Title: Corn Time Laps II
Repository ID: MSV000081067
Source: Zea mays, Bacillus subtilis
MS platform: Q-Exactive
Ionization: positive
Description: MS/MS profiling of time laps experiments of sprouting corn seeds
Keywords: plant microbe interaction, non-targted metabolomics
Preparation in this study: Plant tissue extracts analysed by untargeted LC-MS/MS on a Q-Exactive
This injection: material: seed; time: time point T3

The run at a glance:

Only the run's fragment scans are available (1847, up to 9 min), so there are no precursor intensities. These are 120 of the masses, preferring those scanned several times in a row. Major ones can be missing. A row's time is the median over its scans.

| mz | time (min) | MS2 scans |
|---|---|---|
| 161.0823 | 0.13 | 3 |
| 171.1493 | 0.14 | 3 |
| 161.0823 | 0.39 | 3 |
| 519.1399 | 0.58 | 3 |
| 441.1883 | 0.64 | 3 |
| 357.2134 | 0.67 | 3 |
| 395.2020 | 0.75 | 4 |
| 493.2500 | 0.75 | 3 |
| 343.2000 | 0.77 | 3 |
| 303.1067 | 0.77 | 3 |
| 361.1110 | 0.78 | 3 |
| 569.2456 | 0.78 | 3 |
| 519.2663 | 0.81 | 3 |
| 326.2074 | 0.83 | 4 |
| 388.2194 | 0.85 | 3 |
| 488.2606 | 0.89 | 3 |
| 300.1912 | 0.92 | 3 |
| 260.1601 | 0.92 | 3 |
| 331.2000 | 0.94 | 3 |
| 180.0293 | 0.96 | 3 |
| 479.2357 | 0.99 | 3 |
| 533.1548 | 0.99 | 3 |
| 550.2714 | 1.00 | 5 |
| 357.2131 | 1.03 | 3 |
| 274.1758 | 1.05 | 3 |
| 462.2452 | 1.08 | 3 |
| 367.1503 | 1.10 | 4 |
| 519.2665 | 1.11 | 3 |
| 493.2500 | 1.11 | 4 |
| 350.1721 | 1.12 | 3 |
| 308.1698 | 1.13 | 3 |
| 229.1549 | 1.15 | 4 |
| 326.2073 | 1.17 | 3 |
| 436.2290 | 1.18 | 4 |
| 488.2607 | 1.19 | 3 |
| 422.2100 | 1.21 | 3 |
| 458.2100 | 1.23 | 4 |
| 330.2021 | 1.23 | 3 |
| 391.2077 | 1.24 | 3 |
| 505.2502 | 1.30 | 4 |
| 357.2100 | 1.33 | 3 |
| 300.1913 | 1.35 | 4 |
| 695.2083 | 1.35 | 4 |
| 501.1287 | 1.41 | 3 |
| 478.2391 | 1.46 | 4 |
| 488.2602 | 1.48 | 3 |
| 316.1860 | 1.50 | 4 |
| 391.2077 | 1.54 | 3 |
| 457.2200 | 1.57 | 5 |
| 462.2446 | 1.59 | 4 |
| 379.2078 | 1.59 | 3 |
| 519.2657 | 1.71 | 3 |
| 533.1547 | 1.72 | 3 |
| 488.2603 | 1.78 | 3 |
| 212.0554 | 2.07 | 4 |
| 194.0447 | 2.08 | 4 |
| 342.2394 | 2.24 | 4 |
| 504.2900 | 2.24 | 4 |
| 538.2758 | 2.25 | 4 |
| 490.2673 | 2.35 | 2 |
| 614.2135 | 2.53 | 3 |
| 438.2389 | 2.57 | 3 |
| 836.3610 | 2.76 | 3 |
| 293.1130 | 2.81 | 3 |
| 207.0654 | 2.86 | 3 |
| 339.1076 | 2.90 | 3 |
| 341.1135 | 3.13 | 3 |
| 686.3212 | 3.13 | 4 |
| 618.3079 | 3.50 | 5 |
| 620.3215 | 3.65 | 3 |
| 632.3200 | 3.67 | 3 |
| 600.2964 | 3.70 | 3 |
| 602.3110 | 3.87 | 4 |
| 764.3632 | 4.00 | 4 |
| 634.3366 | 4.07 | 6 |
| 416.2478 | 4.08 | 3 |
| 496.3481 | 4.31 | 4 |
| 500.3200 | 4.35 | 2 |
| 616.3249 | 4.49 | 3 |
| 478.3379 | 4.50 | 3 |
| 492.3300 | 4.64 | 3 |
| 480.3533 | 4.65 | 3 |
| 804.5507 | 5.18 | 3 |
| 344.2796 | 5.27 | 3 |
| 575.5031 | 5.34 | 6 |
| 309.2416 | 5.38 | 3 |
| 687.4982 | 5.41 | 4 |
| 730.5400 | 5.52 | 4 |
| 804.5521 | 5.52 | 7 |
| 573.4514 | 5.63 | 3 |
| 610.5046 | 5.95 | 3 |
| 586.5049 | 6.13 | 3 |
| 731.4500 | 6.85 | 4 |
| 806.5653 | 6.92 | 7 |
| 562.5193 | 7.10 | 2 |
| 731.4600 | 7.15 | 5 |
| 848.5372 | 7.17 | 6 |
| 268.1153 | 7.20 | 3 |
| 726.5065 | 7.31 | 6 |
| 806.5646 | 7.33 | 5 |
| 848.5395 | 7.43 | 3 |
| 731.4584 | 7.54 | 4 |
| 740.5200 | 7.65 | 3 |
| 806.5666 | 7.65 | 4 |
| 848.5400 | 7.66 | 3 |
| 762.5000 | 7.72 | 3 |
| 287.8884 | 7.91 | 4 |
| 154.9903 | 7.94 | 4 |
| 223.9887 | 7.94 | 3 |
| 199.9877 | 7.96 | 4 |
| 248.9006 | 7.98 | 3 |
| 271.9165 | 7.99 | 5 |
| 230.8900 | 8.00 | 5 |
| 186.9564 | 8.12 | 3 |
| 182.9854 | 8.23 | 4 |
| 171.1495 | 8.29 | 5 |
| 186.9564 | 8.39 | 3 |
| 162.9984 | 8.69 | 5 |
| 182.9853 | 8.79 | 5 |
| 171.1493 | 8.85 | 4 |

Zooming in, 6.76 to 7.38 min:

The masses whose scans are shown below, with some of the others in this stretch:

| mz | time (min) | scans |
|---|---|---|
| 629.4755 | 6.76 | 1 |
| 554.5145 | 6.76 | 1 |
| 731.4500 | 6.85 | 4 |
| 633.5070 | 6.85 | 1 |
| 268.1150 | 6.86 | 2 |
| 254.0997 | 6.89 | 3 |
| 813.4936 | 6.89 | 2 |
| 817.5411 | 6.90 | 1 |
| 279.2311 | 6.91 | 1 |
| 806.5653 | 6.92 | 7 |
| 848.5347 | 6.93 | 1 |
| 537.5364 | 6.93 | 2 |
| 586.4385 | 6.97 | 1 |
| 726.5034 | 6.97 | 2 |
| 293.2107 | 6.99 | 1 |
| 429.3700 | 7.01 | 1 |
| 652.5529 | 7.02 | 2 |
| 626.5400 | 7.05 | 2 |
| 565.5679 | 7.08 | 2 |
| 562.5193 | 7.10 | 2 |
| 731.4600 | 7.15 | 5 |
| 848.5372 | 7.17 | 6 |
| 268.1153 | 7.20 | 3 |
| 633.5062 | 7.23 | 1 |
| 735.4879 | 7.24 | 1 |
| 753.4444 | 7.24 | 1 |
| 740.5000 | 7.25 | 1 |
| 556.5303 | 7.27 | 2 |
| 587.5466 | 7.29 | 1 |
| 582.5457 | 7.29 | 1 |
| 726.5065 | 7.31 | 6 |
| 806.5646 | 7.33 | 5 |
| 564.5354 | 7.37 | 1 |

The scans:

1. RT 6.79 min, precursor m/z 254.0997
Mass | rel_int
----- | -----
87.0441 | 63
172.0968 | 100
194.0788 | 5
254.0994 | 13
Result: [M+Na]+ of C10H17NO5; best candidate, uncertain: 2-[acetyl(2-acetyloxyethyl)amino]ethyl acetate, CC(=O)OCCN(CCOC(C)=O)C(C)=O. Confidence 0.65. Class: Carboxylic acids and derivatives.
Peaks:
254.0994 C10H17NNaO5+ precursor
194.0788 C8H13NNaO3+
172.0968 C8H14NO3+
87.0441 C4H7O2+
Structure candidates for C10H17NO5 [M+Na]+, most likely first:
2-[acetyl(2-acetyloxyethyl)amino]ethyl acetate, CC(=O)OCCN(CCOC(C)=O)C(C)=O, p=0.65
something else, p=0.35

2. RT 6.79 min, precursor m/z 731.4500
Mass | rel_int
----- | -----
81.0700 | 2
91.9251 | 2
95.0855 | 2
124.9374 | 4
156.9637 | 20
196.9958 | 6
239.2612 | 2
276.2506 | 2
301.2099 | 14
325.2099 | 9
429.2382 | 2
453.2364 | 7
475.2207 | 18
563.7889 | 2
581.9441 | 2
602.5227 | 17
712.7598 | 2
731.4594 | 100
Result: Small ions: 95.0855 C7H11+, 81.0700 C6H9+. Formula: undetermined. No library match.

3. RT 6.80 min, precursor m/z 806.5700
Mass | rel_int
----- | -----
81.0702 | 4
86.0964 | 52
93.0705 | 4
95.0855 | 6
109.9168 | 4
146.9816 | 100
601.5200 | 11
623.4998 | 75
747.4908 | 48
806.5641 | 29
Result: Tentative composition C44H82NNaO8P+. Confidence 0.63. Class: Glycerophospholipids.
Peaks:
806.5641 C44H82NNaO8P+ precursor
747.4908 C41H73NaO8P+
146.9816 C2H5NaO4P+
95.0855 C7H11+
93.0705 C7H9+
86.0964 C5H12N+
81.0702 C6H9+

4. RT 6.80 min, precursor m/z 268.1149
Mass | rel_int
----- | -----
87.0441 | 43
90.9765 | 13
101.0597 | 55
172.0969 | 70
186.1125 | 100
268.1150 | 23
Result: C11H19NNaO5+; most likely C11H19NO5 as [M+Na]+. No structure assigned. Confidence 0.78. Class: Carboxylic acids and derivatives. This ion alone may not settle the call.
Peaks:
268.1150 C11H19NNaO5+ precursor
186.1125 C9H16NO3+
172.0969 C8H14NO3+
101.0597 C5H9O2+
87.0441 C4H7O2+

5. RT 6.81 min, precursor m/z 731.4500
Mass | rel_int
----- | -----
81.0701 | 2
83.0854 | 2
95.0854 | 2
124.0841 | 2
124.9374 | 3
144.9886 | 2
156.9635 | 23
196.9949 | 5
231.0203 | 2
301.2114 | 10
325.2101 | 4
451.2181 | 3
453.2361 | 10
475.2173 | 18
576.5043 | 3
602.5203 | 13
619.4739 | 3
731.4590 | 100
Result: Small ions: 95.0854 C7H11+, 83.0854 C6H11+, 81.0701 C6H9+. Formula: undetermined. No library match.

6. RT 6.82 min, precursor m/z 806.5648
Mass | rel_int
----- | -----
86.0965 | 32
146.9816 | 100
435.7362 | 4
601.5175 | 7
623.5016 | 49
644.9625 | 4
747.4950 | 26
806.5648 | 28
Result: Tentative composition C44H82NNaO8P+. Confidence 0.63. Class: Glycerophospholipids.
Peaks:
806.5648 C44H82NNaO8P+ precursor
747.4950 C41H73NaO8P+
146.9816 C2H5NaO4P+
86.0965 C5H12N+

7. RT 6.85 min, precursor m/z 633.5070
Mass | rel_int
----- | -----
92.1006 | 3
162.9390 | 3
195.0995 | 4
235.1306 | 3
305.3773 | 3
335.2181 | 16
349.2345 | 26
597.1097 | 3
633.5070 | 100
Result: Formula candidates: C37H70NaO6+ 0.17. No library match.

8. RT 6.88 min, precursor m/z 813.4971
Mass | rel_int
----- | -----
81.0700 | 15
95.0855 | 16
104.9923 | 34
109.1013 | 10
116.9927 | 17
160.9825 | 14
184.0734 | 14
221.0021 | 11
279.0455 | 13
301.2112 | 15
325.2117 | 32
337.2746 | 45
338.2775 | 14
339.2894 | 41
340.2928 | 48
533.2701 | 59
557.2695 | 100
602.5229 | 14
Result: Small ions: 109.1013 C8H13+, 95.0855 C7H11+, 81.0700 C6H9+. Formula: undetermined. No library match.

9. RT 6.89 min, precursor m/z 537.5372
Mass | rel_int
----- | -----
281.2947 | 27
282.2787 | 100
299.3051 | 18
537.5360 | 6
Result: [M+H]+ of C34H68N2O2; probably N-[2-(hexadecanoylamino)ethyl]hexadecanamide, CCCCCCCCCCCCCCCC(=O)NCCNC(=O)CCCCCCCCCCCCCCC or a near isomer. Confidence 0.73. Class: Fatty Acyls.
Peaks:
537.5360 C34H69N2O2+ precursor
299.3051 C18H39N2O+
282.2787 C18H36NO+
281.2947 C18H37N2+

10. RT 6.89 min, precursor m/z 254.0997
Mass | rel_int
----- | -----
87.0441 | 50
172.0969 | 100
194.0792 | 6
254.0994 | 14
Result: [M+Na]+ of C10H17NO5; best candidate, uncertain: 2-[acetyl(2-acetyloxyethyl)amino]ethyl acetate, CC(=O)OCCN(CCOC(C)=O)C(C)=O. Confidence 0.65. Class: Carboxylic acids and derivatives.
Peaks:
254.0994 C10H17NNaO5+ precursor
194.0792 C8H13NNaO3+
172.0969 C8H14NO3+
87.0441 C4H7O2+
Structure candidates for C10H17NO5 [M+Na]+, most likely first:
2-[acetyl(2-acetyloxyethyl)amino]ethyl acetate, CC(=O)OCCN(CCOC(C)=O)C(C)=O, p=0.65
something else, p=0.35

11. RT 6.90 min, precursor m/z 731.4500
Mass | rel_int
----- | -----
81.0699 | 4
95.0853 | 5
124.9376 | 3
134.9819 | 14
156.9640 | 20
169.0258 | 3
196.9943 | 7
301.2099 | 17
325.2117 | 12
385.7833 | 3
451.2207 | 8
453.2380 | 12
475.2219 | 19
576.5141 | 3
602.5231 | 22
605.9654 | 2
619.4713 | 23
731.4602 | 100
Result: Small ions: 95.0853 C7H11+, 81.0699 C6H9+. Formula: undetermined. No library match.

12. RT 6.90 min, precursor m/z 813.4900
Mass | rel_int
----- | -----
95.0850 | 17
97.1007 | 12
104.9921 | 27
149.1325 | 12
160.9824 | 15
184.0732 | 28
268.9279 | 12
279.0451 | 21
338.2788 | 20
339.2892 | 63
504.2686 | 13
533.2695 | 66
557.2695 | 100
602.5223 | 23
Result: Small ions: 149.1325 C11H17+, 97.1007 C7H13+, 95.0850 C7H11+. Formula: undetermined. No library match.

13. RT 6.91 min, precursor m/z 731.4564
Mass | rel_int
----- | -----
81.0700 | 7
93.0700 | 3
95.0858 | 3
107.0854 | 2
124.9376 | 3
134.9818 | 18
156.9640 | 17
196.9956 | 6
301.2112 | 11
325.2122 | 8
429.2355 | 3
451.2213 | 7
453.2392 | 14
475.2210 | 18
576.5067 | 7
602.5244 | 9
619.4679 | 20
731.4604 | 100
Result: Small ions: 107.0854 C8H11+, 95.0858 C7H11+, 93.0700 C7H9+, 81.0700 C6H9+. Formula: undetermined. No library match.

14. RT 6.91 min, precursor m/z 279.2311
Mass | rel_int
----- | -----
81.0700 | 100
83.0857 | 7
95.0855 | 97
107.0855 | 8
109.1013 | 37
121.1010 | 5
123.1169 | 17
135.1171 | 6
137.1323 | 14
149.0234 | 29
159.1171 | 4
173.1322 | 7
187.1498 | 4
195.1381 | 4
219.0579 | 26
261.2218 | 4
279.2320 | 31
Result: The ion is C18H31O2+. Confidence 1.00.
Peaks:
279.2320 C18H31O2+ precursor
261.2218 C18H29O+
195.1381 C12H19O2+
137.1323 C10H17+
135.1171 C10H15+
123.1169 C9H15+
121.1010 C9H13+
109.1013 C8H13+
107.0855 C8H11+
95.0855 C7H11+
83.0857 C6H11+
81.0700 C6H9+

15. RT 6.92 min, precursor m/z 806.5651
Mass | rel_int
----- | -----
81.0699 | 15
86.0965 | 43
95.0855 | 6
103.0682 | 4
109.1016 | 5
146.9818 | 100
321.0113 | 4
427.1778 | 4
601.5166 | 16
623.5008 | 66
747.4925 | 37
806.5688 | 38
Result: Tentative composition C44H82NNaO8P+. Confidence 0.63.
Peaks:
806.5688 C44H82NNaO8P+ precursor
747.4925 C41H73NaO8P+
146.9818 C2H5NaO4P+
109.1016 C8H13+
95.0855 C7H11+
86.0965 C5H12N+
81.0699 C6H9+

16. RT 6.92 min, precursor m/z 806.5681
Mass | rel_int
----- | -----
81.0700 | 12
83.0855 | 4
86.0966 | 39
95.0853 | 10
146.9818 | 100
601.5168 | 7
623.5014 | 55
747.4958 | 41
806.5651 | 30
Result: Tentative composition C44H82NNaO8P+. Confidence 0.63.
Peaks:
806.5651 C44H82NNaO8P+ precursor
747.4958 C41H73NaO8P+
146.9818 C2H5NaO4P+
95.0853 C7H11+
86.0966 C5H12N+
83.0855 C6H11+
81.0700 C6H9+

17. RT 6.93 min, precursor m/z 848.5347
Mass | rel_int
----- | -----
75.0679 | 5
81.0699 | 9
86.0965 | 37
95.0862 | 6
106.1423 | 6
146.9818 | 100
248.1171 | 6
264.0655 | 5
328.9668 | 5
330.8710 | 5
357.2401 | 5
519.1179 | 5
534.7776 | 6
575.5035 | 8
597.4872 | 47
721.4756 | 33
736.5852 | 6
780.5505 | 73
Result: Small ions: 95.0862 C7H11+, 86.0965 C5H12N+, 81.0699 C6H9+. Possible markers: 86.0965 (leucine or isoleucine immonium). Formula: undetermined. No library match.

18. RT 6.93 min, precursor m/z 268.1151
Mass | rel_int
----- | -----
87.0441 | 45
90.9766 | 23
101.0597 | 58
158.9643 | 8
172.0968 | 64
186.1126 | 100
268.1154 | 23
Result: C11H19NNaO5+; most likely C11H19NO5 as [M+Na]+. No structure assigned. Confidence 0.79. Class: Carboxylic acids and derivatives. This ion alone may not settle the call.
Peaks:
268.1154 C11H19NNaO5+ precursor
186.1126 C9H16NO3+
172.0968 C8H14NO3+
101.0597 C5H9O2+
87.0441 C4H7O2+

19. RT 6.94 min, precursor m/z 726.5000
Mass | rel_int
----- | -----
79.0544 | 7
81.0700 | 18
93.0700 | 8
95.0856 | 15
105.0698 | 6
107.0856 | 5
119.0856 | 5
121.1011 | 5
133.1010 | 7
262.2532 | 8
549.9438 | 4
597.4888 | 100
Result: Small ions: 133.1010 C10H13+, 107.0856 C8H11+, 105.0698 C8H9+, 95.0856 C7H11+, 93.0700 C7H9+, 81.0700 C6H9+, 79.0544 C6H7+. Formula: undetermined. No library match.

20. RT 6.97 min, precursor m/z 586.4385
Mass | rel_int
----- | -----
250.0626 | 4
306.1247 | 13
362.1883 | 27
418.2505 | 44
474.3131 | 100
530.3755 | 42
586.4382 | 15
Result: C36H61NO3P+; most likely C36H60NO3P as [M+H]+. No structure assigned. Confidence 0.82. Class: Benzene and substituted derivatives.
Peaks:
586.4382 C36H61NO3P+ precursor
530.3755 C32H53NO3P+
474.3131 C28H45NO3P+
418.2505 C24H37NO3P+
362.1883 C20H29NO3P+
306.1247 C16H21NO3P+
250.0626 C12H13NO3P+
Structure candidates for C36H60NO3P [M+H]+, most likely first:
CCCCN(CCCC)P(=O)(Oc1ccc(C(C)(C)C)cc1C(C)(C)C)Oc1ccc(C(C)(C)C)cc1C(C)(C)C (in silico), p=0.11
CC(C)(C)c1cc(C(C)(C)C)c(OP(N)(=O)Oc2c(C(C)(C)C)cc(C(C)(C)C)cc2C(C)(C)C)c(C(C)(C)C)c1 (in silico), p=0.03
something else, p=0.86

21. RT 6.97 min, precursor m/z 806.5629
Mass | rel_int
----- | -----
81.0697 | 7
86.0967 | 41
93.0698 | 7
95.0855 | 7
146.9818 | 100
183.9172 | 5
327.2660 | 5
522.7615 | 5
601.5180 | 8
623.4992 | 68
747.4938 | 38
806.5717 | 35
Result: Tentative composition C44H82NNaO8P+. Confidence 0.63.
Peaks:
806.5717 C44H82NNaO8P+ precursor
747.4938 C41H73NaO8P+
327.2660 C21H36NaO+
146.9818 C2H5NaO4P+
95.0855 C7H11+
93.0698 C7H9+
86.0967 C5H12N+
81.0697 C6H9+

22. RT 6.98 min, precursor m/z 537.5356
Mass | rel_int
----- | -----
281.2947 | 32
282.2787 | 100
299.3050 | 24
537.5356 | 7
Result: [M+H]+ of C34H68N2O2; probably N-[2-(hexadecanoylamino)ethyl]hexadecanamide, CCCCCCCCCCCCCCCC(=O)NCCNC(=O)CCCCCCCCCCCCCCC or a near isomer. Confidence 0.73. Class: Fatty Acyls.
Peaks:
537.5356 C34H69N2O2+ precursor
299.3050 C18H39N2O+
282.2787 C18H36NO+
281.2947 C18H37N2+

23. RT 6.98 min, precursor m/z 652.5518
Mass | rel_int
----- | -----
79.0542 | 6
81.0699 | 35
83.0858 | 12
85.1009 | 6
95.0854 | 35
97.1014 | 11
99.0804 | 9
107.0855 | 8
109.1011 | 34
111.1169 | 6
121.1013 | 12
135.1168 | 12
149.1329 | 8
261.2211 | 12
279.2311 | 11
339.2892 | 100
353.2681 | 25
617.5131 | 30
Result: Tentative composition C39H74NO6+.
Peaks:
617.5131 C39H69O5+
353.2681 C21H37O4+
339.2892 C21H39O3+
279.2311 C18H31O2+
261.2211 C18H29O+
149.1329 C11H17+
135.1168 C10H15+
121.1013 C9H13+
111.1169 C8H15+
109.1011 C8H13+
107.0855 C8H11+
99.0804 C6H11O+
97.1014 C7H13+
95.0854 C7H11+
85.1009 C6H13+
83.0858 C6H11+
81.0699 C6H9+
79.0542 C6H7+

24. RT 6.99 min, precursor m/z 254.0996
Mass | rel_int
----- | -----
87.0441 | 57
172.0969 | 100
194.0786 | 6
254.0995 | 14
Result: [M+Na]+ of C10H17NO5; best candidate, uncertain: 2-[acetyl(2-acetyloxyethyl)amino]ethyl acetate, CC(=O)OCCN(CCOC(C)=O)C(C)=O. Confidence 0.65. Class: Carboxylic acids and derivatives.
Peaks:
254.0995 C10H17NNaO5+ precursor
194.0786 C8H13NNaO3+
172.0969 C8H14NO3+
87.0441 C4H7O2+
Structure candidates for C10H17NO5 [M+Na]+, most likely first:
2-[acetyl(2-acetyloxyethyl)amino]ethyl acetate, CC(=O)OCCN(CCOC(C)=O)C(C)=O, p=0.65
something else, p=0.35

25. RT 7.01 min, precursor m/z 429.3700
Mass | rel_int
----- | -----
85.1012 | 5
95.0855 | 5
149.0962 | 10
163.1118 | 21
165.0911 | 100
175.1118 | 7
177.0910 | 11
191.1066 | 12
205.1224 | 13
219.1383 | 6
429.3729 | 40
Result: The ion is C29H49O2+. Confidence 0.99.
Peaks:
429.3729 C29H49O2+ precursor
219.1383 C14H19O2+
205.1224 C13H17O2+
191.1066 C12H15O2+
177.0910 C11H13O2+
175.1118 C12H15O+
165.0911 C10H13O2+
163.1118 C11H15O+
149.0962 C10H13O+
95.0855 C7H11+
85.1012 C6H13+
Structure candidates, most likely first:
Cc1c(C)c2c(c(C)c1O)C=CC(C)(CCCC(C)CCCC(C)CCCC(C)C)O2 as [M+H]+, p=0.12
Tocopherylquinone, CC1=C(C)C(=O)C(CCC(C)(O)CCCC(C)CCCC(C)CCCC(C)C)=C(C)C1=O as [M+H-H2O]+, p=0.09
Cc1c(C)c2c(c(C)c1O)CCC(C)(CCCC(C)CCCC(C)CCCC(C)(C)O)O2 as [M+H-H2O]+, p=0.04
13-hydroxy-alpha-tocopherol, Cc1c(C)c2c(c(C)c1O)CCC(C)(CCCC(C)CCCC(C)CCCC(C)CO)O2 as [M+H-H2O]+, p=0.03
something else, p=0.72

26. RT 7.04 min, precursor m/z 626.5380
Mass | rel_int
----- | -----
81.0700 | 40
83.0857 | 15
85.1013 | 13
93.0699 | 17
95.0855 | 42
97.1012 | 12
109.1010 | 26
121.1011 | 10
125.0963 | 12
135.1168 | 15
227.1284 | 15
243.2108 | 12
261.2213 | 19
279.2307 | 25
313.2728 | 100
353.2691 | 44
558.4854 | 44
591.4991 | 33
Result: Tentative composition C37H72NO6+.
Peaks:
591.4991 C37H67O5+
353.2691 C21H37O4+
313.2728 C19H37O3+
279.2307 C18H31O2+
261.2213 C18H29O+
243.2108 C18H27+
227.1284 C12H19O4+
135.1168 C10H15+
125.0963 C8H13O+
121.1011 C9H13+
109.1010 C8H13+
97.1012 C7H13+
95.0855 C7H11+
93.0699 C7H9+
85.1013 C6H13+
83.0857 C6H11+
81.0700 C6H9+

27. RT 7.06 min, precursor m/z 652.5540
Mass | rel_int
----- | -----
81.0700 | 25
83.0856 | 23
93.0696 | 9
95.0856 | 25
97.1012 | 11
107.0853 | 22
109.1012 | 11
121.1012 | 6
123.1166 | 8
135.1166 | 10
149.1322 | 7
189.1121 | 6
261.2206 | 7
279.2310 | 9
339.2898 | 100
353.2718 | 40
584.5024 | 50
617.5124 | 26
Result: Tentative composition C39H74NO6+. This scan alone may not settle the call. Confidence 0.64.
Peaks:
617.5124 C39H69O5+
584.5024 C38H66NO3+
353.2718 C24H35NO+•
339.2898 C21H39O3+
279.2310 C18H31O2+
261.2206 C18H29O+
189.1121 C9H17O4+
149.1322 C11H17+
135.1166 C10H15+
123.1166 C9H15+
121.1012 C9H13+
109.1012 C8H13+
107.0853 C8H11+
97.1012 C7H13+
95.0856 C7H11+
93.0696 C7H9+
83.0856 C6H11+
81.0700 C6H9+

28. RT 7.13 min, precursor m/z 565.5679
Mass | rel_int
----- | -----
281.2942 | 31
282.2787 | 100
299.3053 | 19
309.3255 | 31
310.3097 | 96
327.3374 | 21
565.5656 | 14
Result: [M+H]+ of C36H72N2O2; probably N-[2-(hexadecanoylamino)ethyl]octadecanamide, CCCCCCCCCCCCCCCCCC(=O)NCCNC(=O)CCCCCCCCCCCCCCC or a near isomer. Confidence 0.73.
Peaks:
565.5656 C36H73N2O2+ precursor
327.3374 C20H43N2O+
310.3097 C20H40NO+
309.3255 C20H41N2+
299.3053 C18H39N2O+
282.2787 C18H36NO+
281.2942 C18H37N2+

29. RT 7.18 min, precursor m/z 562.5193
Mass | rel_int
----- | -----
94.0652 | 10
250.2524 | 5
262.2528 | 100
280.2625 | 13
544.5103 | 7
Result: Tentatively the lipid Cer 36:3;O2 (C36H67NO3, [M+H]+). Confidence 0.62.
Peaks:
544.5103 C36H66NO2+
280.2625 C18H34NO+
262.2528 C18H32N+
250.2524 C17H32N+
94.0652 C6H8N+

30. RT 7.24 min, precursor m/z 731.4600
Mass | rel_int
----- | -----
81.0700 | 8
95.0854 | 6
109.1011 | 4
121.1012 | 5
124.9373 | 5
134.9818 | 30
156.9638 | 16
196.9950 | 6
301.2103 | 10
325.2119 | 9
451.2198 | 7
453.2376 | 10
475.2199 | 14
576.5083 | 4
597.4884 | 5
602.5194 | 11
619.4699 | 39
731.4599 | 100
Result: Small ions: 121.1012 C9H13+, 109.1011 C8H13+, 95.0854 C7H11+, 81.0700 C6H9+. Formula: undetermined. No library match.

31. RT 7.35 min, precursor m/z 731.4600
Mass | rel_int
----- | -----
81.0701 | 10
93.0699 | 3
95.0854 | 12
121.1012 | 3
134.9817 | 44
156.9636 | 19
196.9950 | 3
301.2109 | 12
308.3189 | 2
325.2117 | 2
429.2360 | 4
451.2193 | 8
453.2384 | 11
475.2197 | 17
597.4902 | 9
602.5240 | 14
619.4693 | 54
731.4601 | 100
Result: Tentative composition C40H69NaO8P+. This scan alone may not settle the call. Confidence 0.66.
Peaks:
731.4601 C40H69NaO8P+ precursor
597.4902 C39H65O4+
475.2197 C24H37NaO6P+
429.2360 C20H39NaO6P+
134.9817 CH5NaO4P+
121.1012 C9H13+
95.0854 C7H11+
93.0699 C7H9+
81.0701 C6H9+

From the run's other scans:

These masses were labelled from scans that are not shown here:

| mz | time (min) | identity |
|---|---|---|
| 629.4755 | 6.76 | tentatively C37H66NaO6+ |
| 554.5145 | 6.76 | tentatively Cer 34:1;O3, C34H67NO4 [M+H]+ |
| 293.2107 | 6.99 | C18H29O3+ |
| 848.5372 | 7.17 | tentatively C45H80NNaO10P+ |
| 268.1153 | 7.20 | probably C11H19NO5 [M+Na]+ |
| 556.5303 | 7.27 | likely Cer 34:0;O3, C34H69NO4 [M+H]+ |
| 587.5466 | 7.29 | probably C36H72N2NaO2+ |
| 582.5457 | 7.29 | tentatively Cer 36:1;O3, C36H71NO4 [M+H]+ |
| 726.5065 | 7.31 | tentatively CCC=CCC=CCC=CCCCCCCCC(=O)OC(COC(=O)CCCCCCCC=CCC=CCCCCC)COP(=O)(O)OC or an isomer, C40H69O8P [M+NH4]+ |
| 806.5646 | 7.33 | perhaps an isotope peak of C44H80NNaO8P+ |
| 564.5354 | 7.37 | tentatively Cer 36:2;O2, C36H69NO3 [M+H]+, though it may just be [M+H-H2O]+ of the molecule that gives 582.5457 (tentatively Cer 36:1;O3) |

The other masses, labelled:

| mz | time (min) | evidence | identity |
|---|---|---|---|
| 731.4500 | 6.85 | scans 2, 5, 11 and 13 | unknown |
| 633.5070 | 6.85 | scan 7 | unknown |
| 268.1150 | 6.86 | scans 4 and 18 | probably C11H19NO5 [M+Na]+ |
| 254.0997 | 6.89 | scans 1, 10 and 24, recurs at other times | tentatively 2-[acetyl(2-acetyloxyethyl)amino]ethyl acetate, C10H17NO5 [M+Na]+, usually a lab contaminant (perhaps background, or a peak's tail) |
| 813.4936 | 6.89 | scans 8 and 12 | unknown |
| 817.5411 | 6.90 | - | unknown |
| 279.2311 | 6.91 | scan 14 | C18H31O2+ |
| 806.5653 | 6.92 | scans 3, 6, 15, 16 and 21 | tentatively C44H82NNaO8P+ |
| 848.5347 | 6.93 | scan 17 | unknown |
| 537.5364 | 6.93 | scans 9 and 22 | likely N-[2-(hexadecanoylamino)ethyl]hexadecanamide or an isomer, C34H68N2O2 [M+H]+, usually a lab contaminant |
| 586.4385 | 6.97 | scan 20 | probably C36H60NO3P [M+H]+ |
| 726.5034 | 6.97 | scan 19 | unknown |
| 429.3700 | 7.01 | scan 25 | C29H49O2+ |
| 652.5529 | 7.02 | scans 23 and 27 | tentatively C39H74NO6+ |
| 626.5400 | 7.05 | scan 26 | tentatively C37H72NO6+ |
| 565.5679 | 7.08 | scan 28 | likely N-[2-(hexadecanoylamino)ethyl]octadecanamide or an isomer, C36H72N2O2 [M+H]+, usually a lab contaminant |
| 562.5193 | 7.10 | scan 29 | tentatively Cer 36:3;O2, C36H67NO3 [M+H]+ |
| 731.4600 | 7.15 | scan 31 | tentatively C40H69NaO8P+ |
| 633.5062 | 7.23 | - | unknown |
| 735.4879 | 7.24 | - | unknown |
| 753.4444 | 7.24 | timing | probably [M+2Na-H]+ of the molecule that gives 726.5065 (C40H69O8P) |
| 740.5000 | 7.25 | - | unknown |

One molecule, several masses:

- At 7.31 min, 2 masses probably come from one molecule, tentatively CCC=CCC=CCC=CCCCCCCCC(=O)OC(COC(=O)CCCCCCCC=CCC=CCCCCC)COP(=O)(O)OC or an isomer (C40H69O8P): 726.5065 [M+NH4]+ and 753.4444 [M+2Na-H]+.